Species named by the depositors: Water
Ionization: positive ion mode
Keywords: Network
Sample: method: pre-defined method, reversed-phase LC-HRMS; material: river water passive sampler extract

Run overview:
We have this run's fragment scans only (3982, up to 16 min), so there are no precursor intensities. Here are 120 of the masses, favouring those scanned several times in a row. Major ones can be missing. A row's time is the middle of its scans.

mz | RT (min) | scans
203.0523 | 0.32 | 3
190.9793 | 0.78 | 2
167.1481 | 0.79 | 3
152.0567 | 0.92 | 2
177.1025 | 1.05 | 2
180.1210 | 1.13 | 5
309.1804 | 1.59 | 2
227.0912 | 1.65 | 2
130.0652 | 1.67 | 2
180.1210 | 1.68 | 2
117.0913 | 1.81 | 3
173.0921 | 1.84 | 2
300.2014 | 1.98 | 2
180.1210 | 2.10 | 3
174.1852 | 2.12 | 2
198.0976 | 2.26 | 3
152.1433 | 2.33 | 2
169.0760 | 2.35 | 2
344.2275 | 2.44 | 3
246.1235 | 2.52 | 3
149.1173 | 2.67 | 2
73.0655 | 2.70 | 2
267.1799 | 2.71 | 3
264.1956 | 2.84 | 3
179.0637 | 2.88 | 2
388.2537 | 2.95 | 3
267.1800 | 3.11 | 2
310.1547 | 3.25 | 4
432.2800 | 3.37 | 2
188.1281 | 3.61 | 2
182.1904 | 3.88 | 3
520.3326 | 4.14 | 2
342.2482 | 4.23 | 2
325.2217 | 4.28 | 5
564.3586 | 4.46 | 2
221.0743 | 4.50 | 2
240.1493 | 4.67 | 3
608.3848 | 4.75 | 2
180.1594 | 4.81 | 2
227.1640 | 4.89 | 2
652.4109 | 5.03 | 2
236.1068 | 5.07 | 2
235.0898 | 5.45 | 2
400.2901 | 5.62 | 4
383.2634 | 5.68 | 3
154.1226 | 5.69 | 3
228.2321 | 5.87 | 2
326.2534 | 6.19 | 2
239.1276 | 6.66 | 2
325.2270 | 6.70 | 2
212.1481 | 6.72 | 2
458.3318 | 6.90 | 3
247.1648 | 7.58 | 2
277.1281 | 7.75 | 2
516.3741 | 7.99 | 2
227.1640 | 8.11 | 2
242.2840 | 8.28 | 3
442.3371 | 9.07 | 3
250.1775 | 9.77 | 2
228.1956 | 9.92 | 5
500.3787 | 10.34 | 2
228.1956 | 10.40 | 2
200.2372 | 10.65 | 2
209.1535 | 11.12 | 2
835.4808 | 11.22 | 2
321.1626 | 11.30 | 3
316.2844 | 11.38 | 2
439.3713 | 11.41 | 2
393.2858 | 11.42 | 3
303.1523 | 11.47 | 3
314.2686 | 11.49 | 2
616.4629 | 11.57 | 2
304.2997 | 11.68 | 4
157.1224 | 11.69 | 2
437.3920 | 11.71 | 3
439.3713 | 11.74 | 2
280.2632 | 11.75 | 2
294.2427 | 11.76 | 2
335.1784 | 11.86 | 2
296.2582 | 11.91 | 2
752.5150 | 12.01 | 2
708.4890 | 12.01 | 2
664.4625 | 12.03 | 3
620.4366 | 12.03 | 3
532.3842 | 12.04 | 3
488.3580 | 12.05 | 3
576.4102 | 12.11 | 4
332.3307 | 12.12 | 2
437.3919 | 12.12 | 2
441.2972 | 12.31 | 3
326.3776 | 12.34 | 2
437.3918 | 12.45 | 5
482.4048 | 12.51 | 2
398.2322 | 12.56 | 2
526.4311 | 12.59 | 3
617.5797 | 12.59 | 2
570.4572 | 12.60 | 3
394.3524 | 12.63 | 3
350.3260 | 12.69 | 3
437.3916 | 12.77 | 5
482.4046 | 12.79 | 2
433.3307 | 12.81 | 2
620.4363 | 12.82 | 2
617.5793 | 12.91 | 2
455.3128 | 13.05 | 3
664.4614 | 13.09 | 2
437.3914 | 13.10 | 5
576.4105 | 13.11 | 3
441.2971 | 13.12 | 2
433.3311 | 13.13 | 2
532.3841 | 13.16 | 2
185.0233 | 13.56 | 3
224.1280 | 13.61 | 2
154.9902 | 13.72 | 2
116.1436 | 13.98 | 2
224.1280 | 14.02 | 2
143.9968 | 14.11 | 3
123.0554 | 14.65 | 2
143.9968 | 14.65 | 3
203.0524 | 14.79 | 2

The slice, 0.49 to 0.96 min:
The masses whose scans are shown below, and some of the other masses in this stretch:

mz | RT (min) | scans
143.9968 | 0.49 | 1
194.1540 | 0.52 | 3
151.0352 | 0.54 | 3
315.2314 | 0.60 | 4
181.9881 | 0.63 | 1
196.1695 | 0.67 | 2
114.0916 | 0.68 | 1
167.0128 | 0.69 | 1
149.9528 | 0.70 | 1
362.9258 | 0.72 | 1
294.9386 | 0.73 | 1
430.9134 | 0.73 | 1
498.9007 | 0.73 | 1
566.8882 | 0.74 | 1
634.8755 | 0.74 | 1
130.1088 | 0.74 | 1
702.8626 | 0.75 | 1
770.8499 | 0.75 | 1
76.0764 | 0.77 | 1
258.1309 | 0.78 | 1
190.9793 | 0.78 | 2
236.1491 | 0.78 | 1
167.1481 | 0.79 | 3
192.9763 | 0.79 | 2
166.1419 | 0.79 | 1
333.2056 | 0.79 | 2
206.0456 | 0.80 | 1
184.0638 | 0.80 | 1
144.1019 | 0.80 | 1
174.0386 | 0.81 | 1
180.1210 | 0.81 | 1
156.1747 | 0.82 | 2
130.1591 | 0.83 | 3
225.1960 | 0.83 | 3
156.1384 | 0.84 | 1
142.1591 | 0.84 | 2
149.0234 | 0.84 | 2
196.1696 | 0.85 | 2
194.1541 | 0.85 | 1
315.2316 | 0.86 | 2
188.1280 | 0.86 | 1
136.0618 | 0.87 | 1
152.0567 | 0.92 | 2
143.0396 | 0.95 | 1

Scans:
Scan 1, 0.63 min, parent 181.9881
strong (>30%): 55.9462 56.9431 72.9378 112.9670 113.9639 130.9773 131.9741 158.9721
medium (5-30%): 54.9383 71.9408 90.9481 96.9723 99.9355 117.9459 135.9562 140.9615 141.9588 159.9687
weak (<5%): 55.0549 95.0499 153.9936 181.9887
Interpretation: Reads as inorganic or metal-containing ion. Confidence 0.80.

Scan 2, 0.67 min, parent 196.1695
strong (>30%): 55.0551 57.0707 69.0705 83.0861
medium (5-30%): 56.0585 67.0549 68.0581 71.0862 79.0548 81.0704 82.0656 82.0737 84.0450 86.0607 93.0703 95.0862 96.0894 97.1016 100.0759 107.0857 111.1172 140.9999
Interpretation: The ion is C12H22NO+. Confidence 1.00.

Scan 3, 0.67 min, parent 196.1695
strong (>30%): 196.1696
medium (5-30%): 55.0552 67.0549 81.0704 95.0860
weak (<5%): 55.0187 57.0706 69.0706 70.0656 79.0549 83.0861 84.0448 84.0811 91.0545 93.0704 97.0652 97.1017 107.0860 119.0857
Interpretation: Fragment formulas: 95.0860 C7H11+, 84.0448 C4H6NO+, 81.0704 C6H9+, 69.0706 C5H9+, 67.0549 C5H7+, 55.0552 C4H7+. Ion C12H22NO+, likely [M+H]+ of C12H21NO; structure open. Confidence 0.75.
Ranked candidates for C12H21NO [M+H]+:
- 5-[(E)-oct-1-enyl]pyrrolidin-2-one, CCCCCCC=CC1CCC(=O)N1: 0.17
- something else: 0.83

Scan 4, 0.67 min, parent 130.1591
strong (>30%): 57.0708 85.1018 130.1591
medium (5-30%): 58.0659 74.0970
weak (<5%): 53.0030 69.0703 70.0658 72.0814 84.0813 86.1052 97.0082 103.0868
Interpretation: Fragments: 85.1018 C6H13+, 57.0708 C4H9+. The ion is C8H20N+. Confidence 0.97.

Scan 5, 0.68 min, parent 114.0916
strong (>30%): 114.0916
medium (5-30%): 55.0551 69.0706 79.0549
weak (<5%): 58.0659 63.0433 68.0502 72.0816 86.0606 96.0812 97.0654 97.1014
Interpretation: Mass differences fit H2O to 96.0812, H2O + NH3 to 79.0549, CH3NO to 69.0706. [M+H]+ of C6H11NO; best candidate, uncertain: Caprolactam, OC1=NCCCCC1. Confidence 0.55.
Ranked candidates for C6H11NO [M+H]+:
- Caprolactam, OC1=NCCCCC1: 0.55
- Cyclohexanone oxime, ON=C1CCCCC1: 0.07
- something else: 0.38

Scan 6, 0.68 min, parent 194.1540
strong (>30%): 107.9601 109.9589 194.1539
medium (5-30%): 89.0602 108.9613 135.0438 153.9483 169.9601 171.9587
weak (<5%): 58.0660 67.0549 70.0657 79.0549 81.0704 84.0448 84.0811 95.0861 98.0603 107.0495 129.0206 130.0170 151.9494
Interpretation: The ion is C12H20NO+. This scan alone may not settle the call.

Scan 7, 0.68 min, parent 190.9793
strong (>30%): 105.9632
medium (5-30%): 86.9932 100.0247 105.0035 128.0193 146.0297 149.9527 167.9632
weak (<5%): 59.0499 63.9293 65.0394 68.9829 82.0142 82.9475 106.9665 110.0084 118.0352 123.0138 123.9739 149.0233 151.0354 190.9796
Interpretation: Reads as inorganic or metal-containing ion. This scan alone may not settle the call. Confidence 0.78.

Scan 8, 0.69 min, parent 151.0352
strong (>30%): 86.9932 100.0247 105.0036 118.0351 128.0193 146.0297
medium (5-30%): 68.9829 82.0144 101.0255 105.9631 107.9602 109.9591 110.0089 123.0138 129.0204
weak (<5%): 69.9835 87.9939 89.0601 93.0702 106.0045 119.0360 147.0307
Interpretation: Likely magnesium adduct ion: MgC5H7N2O2+. Confidence 0.79.

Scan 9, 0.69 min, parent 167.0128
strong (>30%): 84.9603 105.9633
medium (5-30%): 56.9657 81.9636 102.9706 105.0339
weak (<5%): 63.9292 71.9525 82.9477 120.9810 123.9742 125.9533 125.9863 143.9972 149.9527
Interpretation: Reads as inorganic or metal-containing ion. Confidence 0.80.

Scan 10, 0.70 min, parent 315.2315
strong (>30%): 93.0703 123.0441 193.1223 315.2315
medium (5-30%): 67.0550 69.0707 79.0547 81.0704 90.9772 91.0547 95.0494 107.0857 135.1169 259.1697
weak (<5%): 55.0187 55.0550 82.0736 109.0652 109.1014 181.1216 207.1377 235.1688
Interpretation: Peaks explained: 193.1223 C12H17O2+, 123.0441 C7H7O2+, 93.0703 C7H9+. Ion C21H31O2+, likely [M+H]+ of C21H30O2; structure open. Confidence 0.96.
Ranked candidates for C21H30O2 [M+H]+:
- delta9-Tetrahydrocannabinol, CCCCCc1cc(O)c2c(c1)OC(C)(C)C1CCC(C)=CC21: 0.16
- Cannabidiol, C=C(C)C1CCC(C)=CC1c1c(O)cc(CCCCC)cc1O: 0.14
- C=C(C)C1CC(C)C=CC1c1c(O)cc(CCCCC)cc1O: 0.04
- C=C(C)C1CCC=C(C)C1c1c(O)cc(CCCCC)cc1O: 0.04
- something else: 0.62

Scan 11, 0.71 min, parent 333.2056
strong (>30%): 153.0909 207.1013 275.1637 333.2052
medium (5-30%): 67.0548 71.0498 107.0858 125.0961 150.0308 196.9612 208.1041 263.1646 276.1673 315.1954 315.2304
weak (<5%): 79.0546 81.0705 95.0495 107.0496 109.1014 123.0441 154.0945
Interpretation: Peaks explained: 207.1013 C12H15O3+, 153.0909 C9H13O2+. Ion C20H29O4+, likely [M+H]+ of C20H28O4; structure open. Confidence 0.97.
Ranked candidates for C20H28O4 [M+H]+:
- Cannabichromanon, CCCCCc1cc(O)c2c(c1)OC(C)(C)C(CCC(C)=O)C2=O: 0.53
- something else: 0.47

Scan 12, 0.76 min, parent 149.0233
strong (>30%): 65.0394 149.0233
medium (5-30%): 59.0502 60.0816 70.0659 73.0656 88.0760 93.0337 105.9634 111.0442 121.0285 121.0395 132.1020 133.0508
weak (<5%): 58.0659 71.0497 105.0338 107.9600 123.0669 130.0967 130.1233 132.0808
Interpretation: Mass differences fit CO to 121.0285. Small ions: 93.0337 C6H5O+, 71.0497 C4H7O+.

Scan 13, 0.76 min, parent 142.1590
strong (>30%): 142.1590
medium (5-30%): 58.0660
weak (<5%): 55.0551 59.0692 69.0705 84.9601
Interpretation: The ion is C9H20N+. Confidence 1.00.
Ranked candidates for C9H20N [M]+:
- 1,1-dimethyl-2-propylpyrrolidin-1-ium, CCCC1CCC[N+]1(C)C: 0.16
- 1,1,2,2,3-pentamethylpyrrolidin-1-ium, CC1CC[N+](C)(C)C1(C)C: 0.07
- 1,1,3,5-tetramethylpiperidin-1-ium, CC1CC(C)C[N+](C)(C)C1: 0.07
- something else: 0.70

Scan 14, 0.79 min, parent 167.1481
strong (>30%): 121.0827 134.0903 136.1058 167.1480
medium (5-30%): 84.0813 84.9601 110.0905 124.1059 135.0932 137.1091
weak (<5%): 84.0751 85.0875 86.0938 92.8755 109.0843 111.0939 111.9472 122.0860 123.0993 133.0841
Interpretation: Mass differences fit CH5N to 136.1058.

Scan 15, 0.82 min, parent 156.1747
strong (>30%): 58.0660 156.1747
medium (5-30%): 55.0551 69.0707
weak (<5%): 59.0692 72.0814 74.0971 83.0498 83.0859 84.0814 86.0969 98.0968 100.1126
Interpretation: Assigned ions: 69.0707 C5H9+, 58.0660 C3H8N+, 55.0551 C4H7+. The ion is C10H22N+. Confidence 0.99.

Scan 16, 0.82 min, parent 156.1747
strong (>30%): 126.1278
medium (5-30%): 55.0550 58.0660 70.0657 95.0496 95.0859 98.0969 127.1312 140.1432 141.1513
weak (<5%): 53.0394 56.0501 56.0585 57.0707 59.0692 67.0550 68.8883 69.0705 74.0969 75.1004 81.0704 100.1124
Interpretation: Peaks explained: 140.1432 C9H18N+, 126.1278 C8H16N+. The ion is C10H22N+. Confidence 0.99.

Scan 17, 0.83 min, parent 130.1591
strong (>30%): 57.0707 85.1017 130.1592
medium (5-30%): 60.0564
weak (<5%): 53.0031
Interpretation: Assigned product ions: 85.1017 C6H13+, 57.0707 C4H9+. The ion is C8H20N+. Confidence 0.93.

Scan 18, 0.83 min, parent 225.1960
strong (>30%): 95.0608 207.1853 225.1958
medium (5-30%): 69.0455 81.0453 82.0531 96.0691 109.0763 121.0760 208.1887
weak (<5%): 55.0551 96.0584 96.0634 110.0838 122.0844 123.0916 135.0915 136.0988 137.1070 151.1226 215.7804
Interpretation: Peaks explained: 207.1853 C13H23N2+, 121.0760 C7H9N2+, 95.0608 C5H7N2+. Ion C13H25N2O+, likely [M+H]+ of C13H24N2O; structure open. Confidence 0.99.
Ranked candidates for C13H24N2O [M+H]+:
- 1-(1H-imidazol-2-yl)decan-1-ol, CCCCCCCCCC(O)c1ncc[nH]1: 0.31
- something else: 0.69

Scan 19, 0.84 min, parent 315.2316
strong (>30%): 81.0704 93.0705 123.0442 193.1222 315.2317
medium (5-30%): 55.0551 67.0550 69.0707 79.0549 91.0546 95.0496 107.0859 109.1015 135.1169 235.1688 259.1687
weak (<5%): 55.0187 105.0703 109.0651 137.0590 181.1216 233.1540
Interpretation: Assigned product ions: 193.1222 C12H17O2+, 123.0442 C7H7O2+, 93.0705 C7H9+, 81.0704 C6H9+. Ion C21H31O2+, likely [M+H]+ of C21H30O2; structure open. Confidence 0.97.
Ranked candidates for C21H30O2 [M+H]+:
- delta9-Tetrahydrocannabinol, CCCCCc1cc(O)c2c(c1)OC(C)(C)C1CCC(C)=CC21: 0.16
- Cannabidiol, C=C(C)C1CCC(C)=CC1c1c(O)cc(CCCCC)cc1O: 0.14
- C=C(C)C1CC(C)C=CC1c1c(O)cc(CCCCC)cc1O: 0.04
- C=C(C)C1CCC=C(C)C1c1c(O)cc(CCCCC)cc1O: 0.04
- something else: 0.62

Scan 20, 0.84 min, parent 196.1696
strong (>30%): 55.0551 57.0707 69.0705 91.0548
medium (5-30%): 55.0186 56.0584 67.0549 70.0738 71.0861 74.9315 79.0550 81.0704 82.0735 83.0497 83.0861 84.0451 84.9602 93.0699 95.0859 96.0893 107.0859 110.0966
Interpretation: The ion is C12H22NO+. Confidence 1.00.

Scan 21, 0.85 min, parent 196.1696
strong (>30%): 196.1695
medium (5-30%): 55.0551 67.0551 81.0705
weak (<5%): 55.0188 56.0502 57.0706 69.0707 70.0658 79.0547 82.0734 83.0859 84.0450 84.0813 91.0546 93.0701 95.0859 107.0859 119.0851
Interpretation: Peaks explained: 95.0859 C7H11+, 81.0705 C6H9+, 67.0551 C5H7+, 55.0551 C4H7+. Ion C12H22NO+, likely [M+H]+ of C12H21NO; structure open. Confidence 0.75.
Ranked candidates for C12H21NO [M+H]+:
- 5-[(E)-oct-1-enyl]pyrrolidin-2-one, CCCCCCC=CC1CCC(=O)N1: 0.17
- something else: 0.83

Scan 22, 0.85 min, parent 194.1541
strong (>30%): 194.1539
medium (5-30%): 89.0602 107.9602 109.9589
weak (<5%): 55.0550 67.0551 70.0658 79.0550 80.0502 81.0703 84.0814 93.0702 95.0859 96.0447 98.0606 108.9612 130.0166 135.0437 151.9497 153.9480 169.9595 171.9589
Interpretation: Ion formula probably C12H20NO+. The call may need more than this one scan.

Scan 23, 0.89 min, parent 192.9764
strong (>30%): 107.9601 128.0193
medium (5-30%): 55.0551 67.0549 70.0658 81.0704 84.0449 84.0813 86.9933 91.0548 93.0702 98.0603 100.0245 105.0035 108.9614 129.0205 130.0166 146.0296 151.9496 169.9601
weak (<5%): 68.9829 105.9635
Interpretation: Not annotated.

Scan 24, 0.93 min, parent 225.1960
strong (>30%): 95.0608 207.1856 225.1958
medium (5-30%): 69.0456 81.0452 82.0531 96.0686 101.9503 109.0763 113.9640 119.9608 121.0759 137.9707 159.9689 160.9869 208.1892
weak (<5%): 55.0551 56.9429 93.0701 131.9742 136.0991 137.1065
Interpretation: Fragment formulas: 207.1856 C13H23N2+, 109.0763 C6H9N2+, 95.0608 C5H7N2+, 69.0456 C3H5N2+. Ion C13H25N2O+, likely [M+H]+ of C13H24N2O; structure open. Confidence 0.97.
Ranked candidates for C13H24N2O [M+H]+:
- 1-(1H-imidazol-2-yl)decan-1-ol, CCCCCCCCCC(O)c1ncc[nH]1: 0.31
- something else: 0.69

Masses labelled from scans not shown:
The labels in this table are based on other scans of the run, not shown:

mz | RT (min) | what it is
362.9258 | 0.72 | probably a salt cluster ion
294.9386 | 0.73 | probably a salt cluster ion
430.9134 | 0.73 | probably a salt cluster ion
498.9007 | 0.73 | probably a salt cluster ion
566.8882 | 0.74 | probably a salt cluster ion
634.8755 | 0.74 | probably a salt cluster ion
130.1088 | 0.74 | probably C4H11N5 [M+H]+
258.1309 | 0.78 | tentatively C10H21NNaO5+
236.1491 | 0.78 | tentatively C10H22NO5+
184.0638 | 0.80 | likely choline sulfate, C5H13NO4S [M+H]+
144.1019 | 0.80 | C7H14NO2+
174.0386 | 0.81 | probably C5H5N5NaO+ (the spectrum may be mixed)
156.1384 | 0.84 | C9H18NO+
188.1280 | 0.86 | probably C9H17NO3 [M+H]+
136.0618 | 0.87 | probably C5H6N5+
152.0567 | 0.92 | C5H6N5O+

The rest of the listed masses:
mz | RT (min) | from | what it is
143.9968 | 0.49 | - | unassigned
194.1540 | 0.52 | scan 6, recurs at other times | probably C12H20NO+ (perhaps background, or a peak's tail)
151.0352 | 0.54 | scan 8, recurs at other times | probably a magnesium adduct ion (perhaps background, or a peak's tail)
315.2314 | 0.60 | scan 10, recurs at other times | probably C21H30O2 [M+H]+ (perhaps background, or a peak's tail)
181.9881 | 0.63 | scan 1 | probably an inorganic or metal-containing ion
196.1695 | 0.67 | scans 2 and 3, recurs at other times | probably C12H21NO [M+H]+ (perhaps background, or a peak's tail)
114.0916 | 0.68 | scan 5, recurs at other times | tentatively Caprolactam, C6H11NO [M+H]+, usually a lab contaminant (perhaps background, or a peak's tail)
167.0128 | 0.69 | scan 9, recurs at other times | probably an inorganic or metal-containing ion (perhaps background, or a peak's tail)
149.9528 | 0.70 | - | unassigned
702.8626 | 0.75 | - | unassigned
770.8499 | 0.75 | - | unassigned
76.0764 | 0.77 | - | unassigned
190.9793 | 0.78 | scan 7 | probably an inorganic or metal-containing ion
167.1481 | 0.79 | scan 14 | unassigned
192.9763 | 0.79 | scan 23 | unassigned
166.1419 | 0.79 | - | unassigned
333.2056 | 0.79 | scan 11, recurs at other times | probably C20H28O4 [M+H]+ (perhaps background, or a peak's tail)
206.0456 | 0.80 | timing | probably [M+Na]+ of the molecule that gives 184.0638 (likely choline sulfate)
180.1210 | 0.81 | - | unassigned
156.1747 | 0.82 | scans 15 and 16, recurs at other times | C10H22N+ (perhaps background, or a peak's tail)
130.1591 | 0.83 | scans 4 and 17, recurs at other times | C8H20N+ (perhaps background, or a peak's tail)
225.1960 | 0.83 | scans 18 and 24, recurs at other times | probably C13H24N2O [M+H]+ (perhaps background, or a peak's tail)
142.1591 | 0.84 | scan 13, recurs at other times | C9H20N+ (perhaps background, or a peak's tail)
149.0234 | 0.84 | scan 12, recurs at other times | unassigned (perhaps background, or a peak's tail)
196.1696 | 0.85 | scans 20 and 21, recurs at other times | probably C12H21NO [M+H]+ (perhaps background, or a peak's tail)
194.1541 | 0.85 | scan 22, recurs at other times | tentatively C12H20NO+ (perhaps background, or a peak's tail)
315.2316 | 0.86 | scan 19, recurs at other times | probably C21H30O2 [M+H]+ (perhaps background, or a peak's tail)
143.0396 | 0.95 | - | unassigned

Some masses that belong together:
- At 0.80 min, 2 masses probably come from one molecule, likely choline sulfate (C5H13NO4S): 184.0638 [M+H]+ and 206.0456 [M+Na]+.